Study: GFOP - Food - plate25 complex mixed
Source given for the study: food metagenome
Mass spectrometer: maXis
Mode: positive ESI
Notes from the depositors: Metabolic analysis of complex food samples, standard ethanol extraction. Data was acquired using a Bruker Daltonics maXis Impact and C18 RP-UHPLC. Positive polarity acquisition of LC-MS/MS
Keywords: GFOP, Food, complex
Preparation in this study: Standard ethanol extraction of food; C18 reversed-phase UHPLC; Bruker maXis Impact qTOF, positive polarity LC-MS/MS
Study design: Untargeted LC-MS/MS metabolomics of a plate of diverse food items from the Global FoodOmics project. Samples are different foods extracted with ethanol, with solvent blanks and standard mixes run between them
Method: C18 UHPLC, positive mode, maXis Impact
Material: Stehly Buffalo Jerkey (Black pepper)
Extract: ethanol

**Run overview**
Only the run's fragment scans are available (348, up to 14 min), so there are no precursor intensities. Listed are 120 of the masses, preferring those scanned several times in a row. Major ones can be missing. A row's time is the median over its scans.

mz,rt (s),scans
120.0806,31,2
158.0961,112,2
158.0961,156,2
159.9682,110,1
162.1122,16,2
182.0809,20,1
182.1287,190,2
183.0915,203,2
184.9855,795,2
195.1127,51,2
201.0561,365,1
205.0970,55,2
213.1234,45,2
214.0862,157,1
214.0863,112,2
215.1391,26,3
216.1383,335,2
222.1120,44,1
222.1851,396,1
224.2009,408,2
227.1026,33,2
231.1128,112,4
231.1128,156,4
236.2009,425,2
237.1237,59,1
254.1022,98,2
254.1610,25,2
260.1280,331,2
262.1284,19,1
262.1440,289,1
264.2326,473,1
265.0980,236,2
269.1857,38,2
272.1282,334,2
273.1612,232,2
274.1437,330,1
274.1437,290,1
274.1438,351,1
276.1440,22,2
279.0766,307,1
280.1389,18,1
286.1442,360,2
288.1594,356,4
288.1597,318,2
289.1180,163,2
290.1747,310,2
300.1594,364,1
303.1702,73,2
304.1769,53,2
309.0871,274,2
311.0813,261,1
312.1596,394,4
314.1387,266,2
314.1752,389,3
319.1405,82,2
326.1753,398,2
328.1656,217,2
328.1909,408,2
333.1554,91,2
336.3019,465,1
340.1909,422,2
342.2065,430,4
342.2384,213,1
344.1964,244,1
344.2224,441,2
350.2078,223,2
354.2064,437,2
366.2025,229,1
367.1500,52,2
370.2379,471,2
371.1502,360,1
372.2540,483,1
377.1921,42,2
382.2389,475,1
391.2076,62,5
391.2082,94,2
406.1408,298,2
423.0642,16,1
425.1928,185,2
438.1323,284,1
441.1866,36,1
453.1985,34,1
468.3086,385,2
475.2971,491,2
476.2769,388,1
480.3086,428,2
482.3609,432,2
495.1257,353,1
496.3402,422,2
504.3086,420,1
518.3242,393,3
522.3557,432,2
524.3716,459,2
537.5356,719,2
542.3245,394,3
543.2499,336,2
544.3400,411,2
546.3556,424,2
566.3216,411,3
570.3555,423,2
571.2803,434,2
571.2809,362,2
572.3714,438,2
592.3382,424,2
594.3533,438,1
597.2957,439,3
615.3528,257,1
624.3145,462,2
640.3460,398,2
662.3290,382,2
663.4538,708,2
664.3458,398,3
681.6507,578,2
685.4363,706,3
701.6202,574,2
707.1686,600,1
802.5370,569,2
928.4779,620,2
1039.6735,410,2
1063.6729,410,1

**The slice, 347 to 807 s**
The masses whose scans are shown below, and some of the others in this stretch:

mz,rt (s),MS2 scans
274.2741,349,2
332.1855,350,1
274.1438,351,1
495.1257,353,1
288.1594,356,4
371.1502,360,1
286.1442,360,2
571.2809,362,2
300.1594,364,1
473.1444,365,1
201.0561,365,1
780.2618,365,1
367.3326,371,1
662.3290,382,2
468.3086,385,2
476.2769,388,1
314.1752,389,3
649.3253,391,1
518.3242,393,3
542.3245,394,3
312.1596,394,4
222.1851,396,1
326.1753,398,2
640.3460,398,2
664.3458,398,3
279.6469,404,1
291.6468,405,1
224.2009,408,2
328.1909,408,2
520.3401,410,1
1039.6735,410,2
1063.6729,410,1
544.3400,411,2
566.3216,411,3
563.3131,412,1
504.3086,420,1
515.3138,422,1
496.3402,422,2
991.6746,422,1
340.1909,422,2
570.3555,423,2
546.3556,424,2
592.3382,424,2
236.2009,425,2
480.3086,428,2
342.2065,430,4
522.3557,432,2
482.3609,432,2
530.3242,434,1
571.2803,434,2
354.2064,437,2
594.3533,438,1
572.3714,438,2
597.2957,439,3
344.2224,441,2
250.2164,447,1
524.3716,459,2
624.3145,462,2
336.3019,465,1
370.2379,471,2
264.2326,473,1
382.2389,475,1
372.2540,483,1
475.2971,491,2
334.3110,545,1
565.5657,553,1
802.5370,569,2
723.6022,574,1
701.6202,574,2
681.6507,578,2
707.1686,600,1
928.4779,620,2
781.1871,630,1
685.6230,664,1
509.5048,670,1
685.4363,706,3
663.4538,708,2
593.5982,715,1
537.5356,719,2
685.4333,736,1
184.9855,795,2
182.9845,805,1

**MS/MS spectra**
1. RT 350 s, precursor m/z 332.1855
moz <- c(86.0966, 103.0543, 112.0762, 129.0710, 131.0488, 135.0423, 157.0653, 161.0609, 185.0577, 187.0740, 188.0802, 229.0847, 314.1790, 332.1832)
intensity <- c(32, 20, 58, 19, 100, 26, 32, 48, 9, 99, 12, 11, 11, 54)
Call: Best ion formula, uncertain: C19H26NO4+. The call may need more than this one scan. (p = 0.63).
Fragment ions:
332.1832 C19H26NO4+ (precursor)
229.0847 C14H13O3+
157.0653 C11H9O+
131.0488 C9H7O+
112.0762 C6H10NO+
103.0543 C8H7+
86.0966 C5H12N+

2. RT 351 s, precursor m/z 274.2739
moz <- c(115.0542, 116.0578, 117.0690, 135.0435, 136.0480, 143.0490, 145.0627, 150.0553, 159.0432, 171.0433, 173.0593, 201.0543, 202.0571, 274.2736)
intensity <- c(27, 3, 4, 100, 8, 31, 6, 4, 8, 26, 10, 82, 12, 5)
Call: Ion formula C16H36NO2+; adduct and structure open.

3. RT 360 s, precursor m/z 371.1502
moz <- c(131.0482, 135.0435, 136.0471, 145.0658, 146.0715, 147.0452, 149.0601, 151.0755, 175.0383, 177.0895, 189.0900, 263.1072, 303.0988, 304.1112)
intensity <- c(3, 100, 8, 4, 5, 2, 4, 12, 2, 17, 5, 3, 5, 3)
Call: [M+H]+ of C21H22O6; best candidate, uncertain: Kusunokinin, COc1ccc(CC2COC(=O)C2Cc2ccc3c(c2)OCO3)cc1OC. (p = 0.67).
Fragment ions:
189.0900 C12H13O2+
151.0755 C9H11O2+
135.0435 C8H7O2+
Ranked candidates for C21H22O6 [M+H]+:
Kusunokinin, COc1ccc(CC2COC(=O)C2Cc2ccc3c(c2)OCO3)cc1OC, p=0.67
COc1ccc(CC2COC(=O)C2Cc2cccc3c2OCO3)cc1OC, p=0.04
not listed, p=0.29

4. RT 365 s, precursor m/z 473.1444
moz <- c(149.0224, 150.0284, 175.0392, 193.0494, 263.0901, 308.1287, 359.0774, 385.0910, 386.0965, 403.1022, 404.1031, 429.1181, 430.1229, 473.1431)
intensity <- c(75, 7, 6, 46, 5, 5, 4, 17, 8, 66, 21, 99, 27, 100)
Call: [M+H]+ of C24H24O10; a weak lead is O=C1OCCOCCOC(=O)c2cccc(c2)C(=O)OCCOCCOC(=O)c2cccc1c2 or something close to it. (p = 0.52).
Fragment ions:
473.1431 C24H25O10+ (precursor)
429.1181 C22H21O9+
403.1022 C20H19O9+
385.0910 C20H17O8+
263.0901 C14H15O5+
193.0494 C10H9O4+
175.0392 C10H7O3+
149.0224 C8H5O3+

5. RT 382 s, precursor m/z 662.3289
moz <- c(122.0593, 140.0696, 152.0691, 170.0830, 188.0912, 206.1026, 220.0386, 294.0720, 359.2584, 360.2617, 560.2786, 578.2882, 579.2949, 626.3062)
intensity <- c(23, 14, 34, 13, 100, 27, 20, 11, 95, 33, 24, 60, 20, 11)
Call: Best ion formula, uncertain: C31H53NO12P+. (p = 0.67).
Fragment ions:
626.3062 C31H49NO10P+
579.2949 C30H46NO8P+•
578.2882 C30H45NO8P+
359.2584 C23H35O3+
294.0720 C10H17NO7P+
206.1026 C8H16NO5+
188.0912 C8H14NO4+
140.0696 C7H10NO2+
122.0593 C7H8NO+
Ranked candidates for C31H52NO12P [M+H]+:
CCC=CCC=CCC=CCC=CCC=CCCCC(=O)OCC(O)COP(=O)(O)OCCNCC1(O)OCC(O)C(O)C1O (in silico), p=0.11
CCC=CCC=CCC=CCC=CCC=CCCCC(=O)OC(CO)COP(=O)(O)OCCNCC1(O)OCC(O)C(O)C1O (in silico), p=0.05
not listed, p=0.84

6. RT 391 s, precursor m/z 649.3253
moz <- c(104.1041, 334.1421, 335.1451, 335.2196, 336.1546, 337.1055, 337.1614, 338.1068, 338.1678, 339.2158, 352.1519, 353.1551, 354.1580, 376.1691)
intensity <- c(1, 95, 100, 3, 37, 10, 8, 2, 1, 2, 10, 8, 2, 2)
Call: Best ion formula, uncertain: C38H46N2NaO6+. (p = 0.83).
Fragment ions:
352.1519 C19H23NNaO4+
337.1614 C16H26NaO6+
337.1055 C20H17O5+
336.1546 C16H25NaO6+•
335.1451 C16H24NaO6+

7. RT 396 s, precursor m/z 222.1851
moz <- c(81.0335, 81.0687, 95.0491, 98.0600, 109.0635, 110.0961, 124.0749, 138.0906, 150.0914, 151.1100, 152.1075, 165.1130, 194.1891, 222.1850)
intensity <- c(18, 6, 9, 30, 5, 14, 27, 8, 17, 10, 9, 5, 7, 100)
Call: Probably FA 10:2 amide of pyrrolidine, C14H23NO, as [M+H]+. (p = 0.82).
Fragment ions:
222.1850 C14H24NO+ (precursor)
194.1891 C13H24N+
152.1075 C9H14NO+
150.0914 C9H12NO+
138.0906 C8H12NO+
124.0749 C7H10NO+
110.0961 C7H12N+
98.0600 C5H8NO+
95.0491 C6H7O+
81.0687 C6H9+
81.0335 C5H5O+

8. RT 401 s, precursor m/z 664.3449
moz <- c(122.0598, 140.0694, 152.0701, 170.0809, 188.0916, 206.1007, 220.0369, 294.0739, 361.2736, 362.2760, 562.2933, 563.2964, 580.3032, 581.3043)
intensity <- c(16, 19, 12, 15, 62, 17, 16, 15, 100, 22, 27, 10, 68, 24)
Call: C31H55NO12P+; most likely C31H54NO12P as [M+H]+. No structure assigned. (p = 0.81).
Fragment ions:
580.3032 C30H47NO8P+
562.2933 C30H45NO7P+
361.2736 C23H37O3+
294.0739 C10H17NO7P+
220.0369 C7H11NO5P+
188.0916 C8H14NO4+
170.0809 C8H12NO3+
152.0701 C8H10NO2+
140.0694 C7H10NO2+
122.0598 C7H8NO+
Ranked candidates for C31H54NO12P [M+H]+:
CCCCCC=CCC=CCC=CCC=CCCCC(=O)OC(CO)COP(=O)(O)OCCNCC1(O)OCC(O)C(O)C1O (in silico), p=0.13
CCCCCC=CCC=CCC=CCC=CCCCC(=O)OCC(O)COP(=O)(O)OCCNCC1(O)OCC(O)C(O)C1O (in silico), p=0.06
not listed, p=0.81

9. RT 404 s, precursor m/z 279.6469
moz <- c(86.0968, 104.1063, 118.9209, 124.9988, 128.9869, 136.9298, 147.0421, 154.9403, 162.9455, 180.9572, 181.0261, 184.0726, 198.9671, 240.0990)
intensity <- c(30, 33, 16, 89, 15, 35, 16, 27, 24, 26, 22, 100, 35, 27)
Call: Unassigned.

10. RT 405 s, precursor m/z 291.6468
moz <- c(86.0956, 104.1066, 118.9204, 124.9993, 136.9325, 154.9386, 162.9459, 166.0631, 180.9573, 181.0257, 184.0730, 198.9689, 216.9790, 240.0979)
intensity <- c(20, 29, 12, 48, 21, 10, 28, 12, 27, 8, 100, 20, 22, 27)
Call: By mass alone: 86.0956 C5H12N+.

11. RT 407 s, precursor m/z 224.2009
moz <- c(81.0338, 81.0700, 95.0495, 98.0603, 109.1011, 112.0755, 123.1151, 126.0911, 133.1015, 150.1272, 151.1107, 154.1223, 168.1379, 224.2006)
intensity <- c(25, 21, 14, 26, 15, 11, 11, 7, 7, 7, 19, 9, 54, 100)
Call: Probably FA 10:2 amide of isobutylamine, C14H25NO, as [M+H]+. (p = 0.77).
Fragment ions:
224.2006 C14H26NO+ (precursor)
168.1379 C10H18NO+
154.1223 C9H16NO+
151.1107 C10H15O+
150.1272 C10H16N+
126.0911 C7H12NO+
112.0755 C6H10NO+
109.1011 C8H13+
98.0603 C5H8NO+
95.0495 C6H7O+
81.0700 C6H9+
81.0338 C5H5O+

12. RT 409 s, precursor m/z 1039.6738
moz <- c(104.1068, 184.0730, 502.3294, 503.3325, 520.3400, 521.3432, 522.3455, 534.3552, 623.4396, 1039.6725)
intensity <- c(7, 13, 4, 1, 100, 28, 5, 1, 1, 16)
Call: Best ion formula, uncertain: C52H101N2O14P2+. Much of the strong signal is not assigned to this ion.

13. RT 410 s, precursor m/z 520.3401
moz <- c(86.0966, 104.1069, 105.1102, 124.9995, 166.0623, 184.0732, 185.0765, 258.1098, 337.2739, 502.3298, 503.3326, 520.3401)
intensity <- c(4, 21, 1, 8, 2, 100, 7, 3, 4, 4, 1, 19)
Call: Lipid: LPC 18:2 (C26H50NO7P, [M+H]+).
Fragment ions:
520.3401 C26H51NO7P+ (precursor)
502.3298 C26H49NO6P+
184.0732 C5H15NO4P+
124.9995 C2H6O4P+
104.1069 C5H14NO+
86.0966 C5H12N+

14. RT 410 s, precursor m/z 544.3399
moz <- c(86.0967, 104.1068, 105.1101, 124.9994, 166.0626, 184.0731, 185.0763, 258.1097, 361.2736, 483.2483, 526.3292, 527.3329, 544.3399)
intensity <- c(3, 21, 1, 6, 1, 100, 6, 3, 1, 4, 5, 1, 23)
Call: Fragments are those of a lysophosphatidylcholine. Mass fits LPC 20:4, C28H50NO7P, as [M+H]+. Double-bond position and branching are not determined.
Fragment ions:
544.3399 C28H51NO7P+ (precursor)
526.3292 C28H49NO6P+
184.0731 C5H15NO4P+
124.9994 C2H6O4P+
104.1068 C5H14NO+

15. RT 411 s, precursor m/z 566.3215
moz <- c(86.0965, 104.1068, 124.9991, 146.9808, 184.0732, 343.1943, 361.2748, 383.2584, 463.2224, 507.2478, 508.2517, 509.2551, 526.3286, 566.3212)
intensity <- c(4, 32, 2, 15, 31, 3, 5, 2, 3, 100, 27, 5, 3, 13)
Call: Appears at about the same time as scan 14, and together they fit one molecule, C28H50NO7P, as [M+H]+ there and [M+Na]+ here. Probably LPC 20:4, C28H50NO7P, as [M+Na]+. (p = 0.85).
Fragment ions:
566.3212 C28H50NNaO7P+ (precursor)
507.2478 C25H41NaO7P+
146.9808 C2H5NaO4P+
104.1068 C5H14NO+
86.0965 C5H12N+

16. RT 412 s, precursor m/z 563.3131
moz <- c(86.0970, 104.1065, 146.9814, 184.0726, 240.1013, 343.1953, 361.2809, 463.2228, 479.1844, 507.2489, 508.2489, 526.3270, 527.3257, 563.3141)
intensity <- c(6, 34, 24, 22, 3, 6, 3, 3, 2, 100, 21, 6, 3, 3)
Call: Mass differences fit C4H8 to 507.2489. By mass alone: 104.1065 C5H14NO+. Commonly read as 104.1065 (choline), though other structures fit.

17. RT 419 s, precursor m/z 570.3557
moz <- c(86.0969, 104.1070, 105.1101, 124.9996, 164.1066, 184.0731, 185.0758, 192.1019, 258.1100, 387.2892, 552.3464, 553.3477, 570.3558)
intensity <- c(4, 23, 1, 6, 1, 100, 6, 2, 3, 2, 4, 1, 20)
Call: Lipid: LPC 22:5 (C30H52NO7P, [M+H]+).
Fragment ions:
570.3558 C30H53NO7P+ (precursor)
184.0731 C5H15NO4P+
124.9996 C2H6O4P+
104.1070 C5H14NO+

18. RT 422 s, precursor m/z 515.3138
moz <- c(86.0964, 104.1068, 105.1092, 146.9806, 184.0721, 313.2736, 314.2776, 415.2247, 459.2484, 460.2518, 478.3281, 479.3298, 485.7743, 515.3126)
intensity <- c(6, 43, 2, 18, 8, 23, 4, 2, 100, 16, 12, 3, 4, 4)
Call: By mass alone: 104.1068 C5H14NO+, 86.0964 C5H12N+. Commonly read as 104.1068 (choline), though other structures fit.

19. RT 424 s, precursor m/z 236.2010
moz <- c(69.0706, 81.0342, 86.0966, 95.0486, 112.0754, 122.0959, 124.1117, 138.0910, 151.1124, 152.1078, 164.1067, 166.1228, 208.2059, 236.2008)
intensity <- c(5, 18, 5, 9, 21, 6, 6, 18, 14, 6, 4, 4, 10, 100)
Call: Probably FA 10:2 amide of piperidine, C15H25NO, as [M+H]+. (p = 0.76).
Fragment ions:
236.2008 C15H26NO+ (precursor)
208.2059 C14H26N+
166.1228 C10H16NO+
164.1067 C10H14NO+
151.1124 C10H15O+
138.0910 C8H12NO+
124.1117 C8H14N+
122.0959 C8H12N+
112.0754 C6H10NO+
95.0486 C6H7O+
86.0966 C5H12N+
81.0342 C5H5O+
69.0706 C5H9+

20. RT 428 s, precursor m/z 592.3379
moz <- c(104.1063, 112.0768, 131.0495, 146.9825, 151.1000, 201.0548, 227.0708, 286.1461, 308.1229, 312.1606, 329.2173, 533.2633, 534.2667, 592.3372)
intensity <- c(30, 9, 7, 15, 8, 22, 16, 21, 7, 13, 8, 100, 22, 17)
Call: Appears at about the same time as scan 17, and together they fit one molecule, C30H52NO7P, as [M+H]+ there and [M+Na]+ here. A weak lead: LPC 22:5, C30H52NO7P, [M+Na]+. (p = 0.52).
Fragment ions:
592.3372 C30H52NNaO7P+ (precursor)
533.2633 C27H43NaO7P+
308.1229 C10H24NNaO6P+
227.0708 C14H11O3+
201.0548 C12H9O3+
131.0495 C9H7O+
104.1063 C5H14NO+

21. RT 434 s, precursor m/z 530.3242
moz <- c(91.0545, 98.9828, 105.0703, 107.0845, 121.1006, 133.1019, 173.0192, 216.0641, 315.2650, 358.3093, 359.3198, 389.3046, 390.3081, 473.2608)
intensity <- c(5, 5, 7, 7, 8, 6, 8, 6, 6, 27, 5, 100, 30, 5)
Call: A weak lead: LPE 22:4, C27H48NO7P, [M+H]+. (p = 0.61).
Fragment ions:
389.3046 C25H41O3+
358.3093 C24H40NO+
216.0641 C12H10NO3+
121.1006 C9H13+
107.0845 C8H11+
105.0703 C8H9+
91.0545 C7H7+

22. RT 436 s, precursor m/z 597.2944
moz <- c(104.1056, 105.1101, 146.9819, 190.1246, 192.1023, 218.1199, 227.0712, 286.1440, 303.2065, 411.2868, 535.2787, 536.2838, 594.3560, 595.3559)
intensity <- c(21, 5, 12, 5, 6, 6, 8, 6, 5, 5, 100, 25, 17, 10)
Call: Ion formula C36H41N2O6+; adduct and structure open. This scan alone may not settle the call.

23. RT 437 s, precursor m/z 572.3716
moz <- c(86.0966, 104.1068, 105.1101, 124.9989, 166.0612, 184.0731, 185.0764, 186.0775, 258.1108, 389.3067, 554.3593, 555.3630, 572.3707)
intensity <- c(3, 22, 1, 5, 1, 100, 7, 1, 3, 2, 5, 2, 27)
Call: Level 3: LPC 22:4 | C30H54NO7P | [M+H]+.
Fragment ions:
572.3707 C30H55NO7P+ (precursor)
554.3593 C30H53NO6P+
184.0731 C5H15NO4P+
124.9989 C2H6O4P+
104.1068 C5H14NO+

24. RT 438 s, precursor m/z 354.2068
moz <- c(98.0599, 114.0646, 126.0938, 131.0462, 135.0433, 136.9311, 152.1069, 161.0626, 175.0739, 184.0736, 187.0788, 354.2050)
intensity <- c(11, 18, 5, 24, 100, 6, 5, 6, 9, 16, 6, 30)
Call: Ion formula C22H28NO3+; adduct and structure open. This scan alone may not settle the call. (p = 0.97).
Fragment ions:
354.2050 C22H28NO3+ (precursor)
152.1069 C9H14NO+
135.0433 C8H7O2+
98.0599 C5H8NO+

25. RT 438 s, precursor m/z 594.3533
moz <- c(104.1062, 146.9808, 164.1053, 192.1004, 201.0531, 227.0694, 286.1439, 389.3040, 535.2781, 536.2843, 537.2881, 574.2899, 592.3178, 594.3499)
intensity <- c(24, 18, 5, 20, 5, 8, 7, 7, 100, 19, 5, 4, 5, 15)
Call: Appears at about the same time as scan 23, and the two masses fit one molecule, C30H54NO7P, as [M+H]+ there and [M+Na]+ here. A weak lead: LPC 22:4, C30H54NO7P, [M+Na]+. (p = 0.51).
Fragment ions:
594.3499 C30H54NNaO7P+ (precursor)
535.2781 C27H45NaO7P+
389.3040 C25H41O3+
286.1439 C17H20NO3+
227.0694 C14H11O3+
146.9808 C2H5NaO4P+
104.1062 C5H14NO+

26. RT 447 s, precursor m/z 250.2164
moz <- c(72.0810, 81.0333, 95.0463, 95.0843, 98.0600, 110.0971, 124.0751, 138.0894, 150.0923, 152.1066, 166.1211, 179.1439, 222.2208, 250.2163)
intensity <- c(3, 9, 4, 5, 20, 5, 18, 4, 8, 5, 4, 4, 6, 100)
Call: A weak lead: FA 12:2 amide of pyrrolidine, C16H27NO, [M+H]+. (p = 0.68).
Fragment ions:
250.2163 C16H28NO+ (precursor)
222.2208 C15H28N+
152.1066 C9H14NO+
124.0751 C7H10NO+
110.0971 C7H12N+
98.0600 C5H8NO+
81.0333 C5H5O+
72.0810 C4H10N+

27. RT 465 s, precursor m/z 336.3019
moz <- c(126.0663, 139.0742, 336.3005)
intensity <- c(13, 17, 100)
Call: C20H38N3O+; most likely C20H37N3O as [M+H]+. No structure assigned. This scan alone may not settle the call. (p = 0.71).
Fragment ions:
336.3005 C20H38N3O+ (precursor)
139.0742 C6H9N3O+•
126.0663 C5H8N3O+

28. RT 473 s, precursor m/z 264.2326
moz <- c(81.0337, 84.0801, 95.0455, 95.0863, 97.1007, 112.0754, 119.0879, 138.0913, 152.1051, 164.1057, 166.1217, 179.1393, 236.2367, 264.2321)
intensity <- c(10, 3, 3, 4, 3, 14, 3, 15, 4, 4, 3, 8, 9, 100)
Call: A weak lead: FA 12:2 amide of piperidine, C17H29NO, [M+H]+. (p = 0.73).
Fragment ions:
264.2321 C17H30NO+ (precursor)
236.2367 C16H30N+
166.1217 C10H16NO+
138.0913 C8H12NO+
112.0754 C6H10NO+
97.1007 C7H13+
95.0863 C7H11+
84.0801 C5H10N+
81.0337 C5H5O+

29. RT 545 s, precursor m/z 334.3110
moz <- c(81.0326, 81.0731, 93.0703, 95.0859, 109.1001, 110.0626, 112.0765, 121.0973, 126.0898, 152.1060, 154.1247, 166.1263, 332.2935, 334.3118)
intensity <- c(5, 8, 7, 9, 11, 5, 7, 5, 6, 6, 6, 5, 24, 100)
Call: By mass alone: 121.0973 C4H13N2O2+, 95.0859 C7H11+, 93.0703 C7H9+.

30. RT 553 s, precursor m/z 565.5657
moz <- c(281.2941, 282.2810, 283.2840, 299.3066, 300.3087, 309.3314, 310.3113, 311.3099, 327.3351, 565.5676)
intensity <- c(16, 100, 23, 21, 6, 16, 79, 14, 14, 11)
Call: Best ion formula, uncertain: C36H73N2O2+. The call may need more than this one scan.

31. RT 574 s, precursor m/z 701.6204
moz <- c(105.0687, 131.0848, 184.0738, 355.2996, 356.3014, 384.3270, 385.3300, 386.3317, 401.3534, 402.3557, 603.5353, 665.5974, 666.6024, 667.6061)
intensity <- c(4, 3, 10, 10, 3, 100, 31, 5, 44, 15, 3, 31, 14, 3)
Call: Best ion formula, uncertain: C44H81N2O4+.

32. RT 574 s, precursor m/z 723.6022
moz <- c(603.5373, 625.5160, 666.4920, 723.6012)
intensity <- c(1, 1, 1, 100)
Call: Best ion formula, uncertain: C44H80N2NaO4+. This ion alone may not settle the call. (p = 0.73).
Fragment ions:
723.6012 C44H80N2NaO4+ (precursor)
603.5373 C42H69NO+•

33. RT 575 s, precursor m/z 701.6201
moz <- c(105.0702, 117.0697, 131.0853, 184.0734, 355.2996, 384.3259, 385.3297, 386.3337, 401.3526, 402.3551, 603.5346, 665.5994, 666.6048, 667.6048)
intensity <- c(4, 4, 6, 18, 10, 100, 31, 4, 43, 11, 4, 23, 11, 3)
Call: Best ion formula, uncertain: C44H81N2O4+. (p = 0.67).
Fragment ions:
666.6048 C44H78N2O2+•
665.5994 C44H77N2O2+
603.5346 C39H71O4+
401.3526 C26H45N2O+
384.3259 C26H42NO+
355.2996 C25H39O+
131.0853 C10H11+
105.0702 C8H9+
Ranked candidates for C44H80N2O4 [M+H]+:
CCCCCCC(O)CCCCCCCCCCC(=O)NCc1cccc(CNC(=O)CCCCCCCCCCC(O)CCCCCC)c1, p=0.28
CCCCCCC(O)CCCCCCCCCCC(=O)NCc1ccc(CNC(=O)CCCCCCCCCCC(O)CCCCCC)cc1, p=0.17
CCCCCCCC(O)CCCCCCCCCC(=O)NCc1cccc(CNC(=O)CCCCCCCCCC(O)CCCCCCC)c1, p=0.03
not listed, p=0.52

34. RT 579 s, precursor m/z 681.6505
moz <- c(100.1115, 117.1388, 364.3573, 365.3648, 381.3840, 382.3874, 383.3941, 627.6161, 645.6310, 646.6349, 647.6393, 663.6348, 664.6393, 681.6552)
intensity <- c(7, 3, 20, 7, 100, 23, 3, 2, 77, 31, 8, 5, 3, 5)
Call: [M+H]+ of C42H84N2O4; a weak lead is CCCCCCC(O)CCCCCCCCCCC(=O)NCCCCCCNC(=O)CCCCCCCCCCC(O)CCCCCC or something close to it. (p = 0.51).
Fragment ions:
681.6552 C42H85N2O4+ (precursor)
381.3840 C24H49N2O+
364.3573 C24H46NO+
100.1115 C6H14N+

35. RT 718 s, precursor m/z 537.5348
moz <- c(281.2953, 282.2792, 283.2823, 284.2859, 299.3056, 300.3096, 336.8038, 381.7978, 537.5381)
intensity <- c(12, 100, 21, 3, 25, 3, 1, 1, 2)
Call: [M+H]+ of C34H68N2O2; a weak lead is N-[2-(hexadecanoylamino)ethyl]hexadecanamide, CCCCCCCCCCCCCCCC(=O)NCCNC(=O)CCCCCCCCCCCCCCC or something close to it. (p = 0.68).
Fragment ions:
537.5381 C34H69N2O2+ (precursor)
299.3056 C18H39N2O+
282.2792 C18H36NO+
281.2953 C18H37N2+

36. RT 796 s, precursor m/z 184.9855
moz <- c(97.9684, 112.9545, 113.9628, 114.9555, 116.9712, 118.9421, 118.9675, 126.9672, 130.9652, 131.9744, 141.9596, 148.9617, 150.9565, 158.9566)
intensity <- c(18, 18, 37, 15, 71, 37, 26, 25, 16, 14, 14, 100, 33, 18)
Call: Reads as inorganic or metal-containing ion. (p = 0.80)

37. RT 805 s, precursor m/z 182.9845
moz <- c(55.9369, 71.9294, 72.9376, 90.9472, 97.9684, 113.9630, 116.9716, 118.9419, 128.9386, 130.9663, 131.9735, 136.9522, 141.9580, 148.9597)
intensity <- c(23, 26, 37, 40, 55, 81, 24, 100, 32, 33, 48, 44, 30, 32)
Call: Reads as inorganic or metal-containing ion. (p = 0.80)

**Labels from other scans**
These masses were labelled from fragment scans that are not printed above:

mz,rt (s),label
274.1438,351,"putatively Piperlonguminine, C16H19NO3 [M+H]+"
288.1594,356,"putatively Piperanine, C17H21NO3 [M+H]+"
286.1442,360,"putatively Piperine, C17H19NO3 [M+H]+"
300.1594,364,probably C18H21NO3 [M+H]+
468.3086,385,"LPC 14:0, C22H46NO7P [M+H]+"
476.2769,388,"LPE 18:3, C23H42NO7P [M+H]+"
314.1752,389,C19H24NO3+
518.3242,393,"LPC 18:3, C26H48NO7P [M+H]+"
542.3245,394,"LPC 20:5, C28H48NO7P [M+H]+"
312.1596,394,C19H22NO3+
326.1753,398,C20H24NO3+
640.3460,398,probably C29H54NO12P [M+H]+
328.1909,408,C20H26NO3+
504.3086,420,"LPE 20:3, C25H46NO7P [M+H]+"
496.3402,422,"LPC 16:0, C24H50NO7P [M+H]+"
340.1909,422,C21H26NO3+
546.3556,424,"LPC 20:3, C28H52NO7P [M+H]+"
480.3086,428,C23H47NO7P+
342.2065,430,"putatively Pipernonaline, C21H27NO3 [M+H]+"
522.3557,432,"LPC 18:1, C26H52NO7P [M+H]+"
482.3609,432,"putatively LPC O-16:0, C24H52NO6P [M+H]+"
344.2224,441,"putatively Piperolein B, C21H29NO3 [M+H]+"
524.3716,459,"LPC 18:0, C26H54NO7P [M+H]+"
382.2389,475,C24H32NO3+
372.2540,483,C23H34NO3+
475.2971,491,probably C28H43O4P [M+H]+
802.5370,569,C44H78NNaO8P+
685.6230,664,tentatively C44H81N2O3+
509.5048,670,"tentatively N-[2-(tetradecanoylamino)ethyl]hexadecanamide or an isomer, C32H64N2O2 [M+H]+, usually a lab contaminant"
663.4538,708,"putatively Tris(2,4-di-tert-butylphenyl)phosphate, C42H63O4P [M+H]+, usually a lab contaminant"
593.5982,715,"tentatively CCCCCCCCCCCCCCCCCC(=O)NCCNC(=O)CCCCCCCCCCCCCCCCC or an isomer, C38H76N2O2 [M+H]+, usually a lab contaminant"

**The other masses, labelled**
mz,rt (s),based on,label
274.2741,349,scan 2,probably C16H36NO2+
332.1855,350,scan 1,tentatively C19H26NO4+
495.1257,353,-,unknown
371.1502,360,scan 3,"tentatively Kusunokinin, C21H22O6 [M+H]+"
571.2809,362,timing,probably [2M+H]+ of the molecule that gives 286.1442 (putatively Piperine)
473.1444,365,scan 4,"tentatively O=C1OCCOCCOC(=O)c2cccc(c2)C(=O)OCCOCCOC(=O)c2cccc1c2 or an isomer, C24H24O10 [M+H]+, usually a lab contaminant"
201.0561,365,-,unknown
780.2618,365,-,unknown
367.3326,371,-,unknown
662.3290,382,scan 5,tentatively C31H53NO12P+
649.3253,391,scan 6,tentatively C38H46N2NaO6+
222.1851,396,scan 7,"likely FA 10:2 amide of pyrrolidine, C14H23NO [M+H]+"
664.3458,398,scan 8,probably C31H54NO12P [M+H]+
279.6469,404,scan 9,unknown
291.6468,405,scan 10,unknown
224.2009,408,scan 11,"likely FA 10:2 amide of isobutylamine, C14H25NO [M+H]+"
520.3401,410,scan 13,"LPC 18:2, C26H50NO7P [M+H]+"
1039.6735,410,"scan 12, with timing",probably [2M+H]+ of the molecule that gives 520.3401 (LPC 18:2)
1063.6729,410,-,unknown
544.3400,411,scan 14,"LPC 20:4, C28H50NO7P [M+H]+"
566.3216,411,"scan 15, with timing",probably [M+Na]+ of the molecule that gives 544.3400 (LPC 20:4)
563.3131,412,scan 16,unknown
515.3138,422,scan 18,unknown
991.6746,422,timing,probably [2M+H]+ of the molecule that gives 496.3402 (LPC 16:0)
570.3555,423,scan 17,"LPC 22:5, C30H52NO7P [M+H]+"
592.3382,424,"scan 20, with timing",probably [M+Na]+ of the molecule that gives 570.3555 (LPC 22:5)
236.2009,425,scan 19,"likely FA 10:2 amide of piperidine, C15H25NO [M+H]+"
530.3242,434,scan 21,"tentatively LPE 22:4, C27H48NO7P [M+H]+"
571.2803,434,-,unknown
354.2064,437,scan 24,probably C22H28NO3+
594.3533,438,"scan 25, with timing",probably [M+Na]+ of the molecule that gives 572.3714 (LPC 22:4)
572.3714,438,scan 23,"LPC 22:4, C30H54NO7P [M+H]+"
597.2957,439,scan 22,probably C36H41N2O6+
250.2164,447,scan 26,"tentatively FA 12:2 amide of pyrrolidine, C16H27NO [M+H]+"
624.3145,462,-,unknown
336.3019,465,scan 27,probably C20H37N3O [M+H]+
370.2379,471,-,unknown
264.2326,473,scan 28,"tentatively FA 12:2 amide of piperidine, C17H29NO [M+H]+"
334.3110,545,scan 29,unknown
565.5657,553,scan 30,tentatively C36H73N2O2+
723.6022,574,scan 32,tentatively C44H80N2NaO4+
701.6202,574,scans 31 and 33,tentatively C44H81N2O4+
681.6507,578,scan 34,"tentatively CCCCCCC(O)CCCCCCCCCCC(=O)NCCCCCCNC(=O)CCCCCCCCCCC(O)CCCCCC or an isomer, C42H84N2O4 [M+H]+, usually a lab contaminant"
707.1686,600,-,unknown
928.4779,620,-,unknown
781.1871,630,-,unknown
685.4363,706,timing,"probably [M+Na]+ of the molecule that gives 663.4538 (putatively Tris(2,4-di-tert-butylphenyl)phosphate), usually a lab contaminant"
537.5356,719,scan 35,"tentatively N-[2-(hexadecanoylamino)ethyl]hexadecanamide or an isomer, C34H68N2O2 [M+H]+, usually a lab contaminant"
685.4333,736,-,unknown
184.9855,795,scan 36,probably an inorganic or metal-containing ion
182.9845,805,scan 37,probably an inorganic or metal-containing ion

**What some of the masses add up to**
- At 360 s, 2 masses probably come from one molecule, putatively Piperine (C17H19NO3): 286.1442 [M+H]+ and 571.2809 [2M+H]+.
- At 410 s, 2 masses probably come from one molecule, LPC 18:2 (C26H50NO7P): 520.3401 [M+H]+ and 1039.6735 [2M+H]+.
- At 411 s, 2 masses probably come from one molecule, LPC 20:4 (C28H50NO7P): 544.3400 [M+H]+ and 566.3216 [M+Na]+.
- At 422 s, 2 masses probably come from one molecule, LPC 16:0 (C24H50NO7P): 496.3402 [M+H]+ and 991.6746 [2M+H]+.
- At 423 s, 2 masses probably come from one molecule, LPC 22:5 (C30H52NO7P): 570.3555 [M+H]+ and 592.3382 [M+Na]+.
- At 438 s, 2 masses probably come from one molecule, LPC 22:4 (C30H54NO7P): 572.3714 [M+H]+ and 594.3533 [M+Na]+.
- At 708 s, 2 masses probably come from one molecule, putatively Tris(2,4-di-tert-butylphenyl)phosphate (C42H63O4P), usually a lab contaminant: 663.4538 [M+H]+ and 685.4363 [M+Na]+.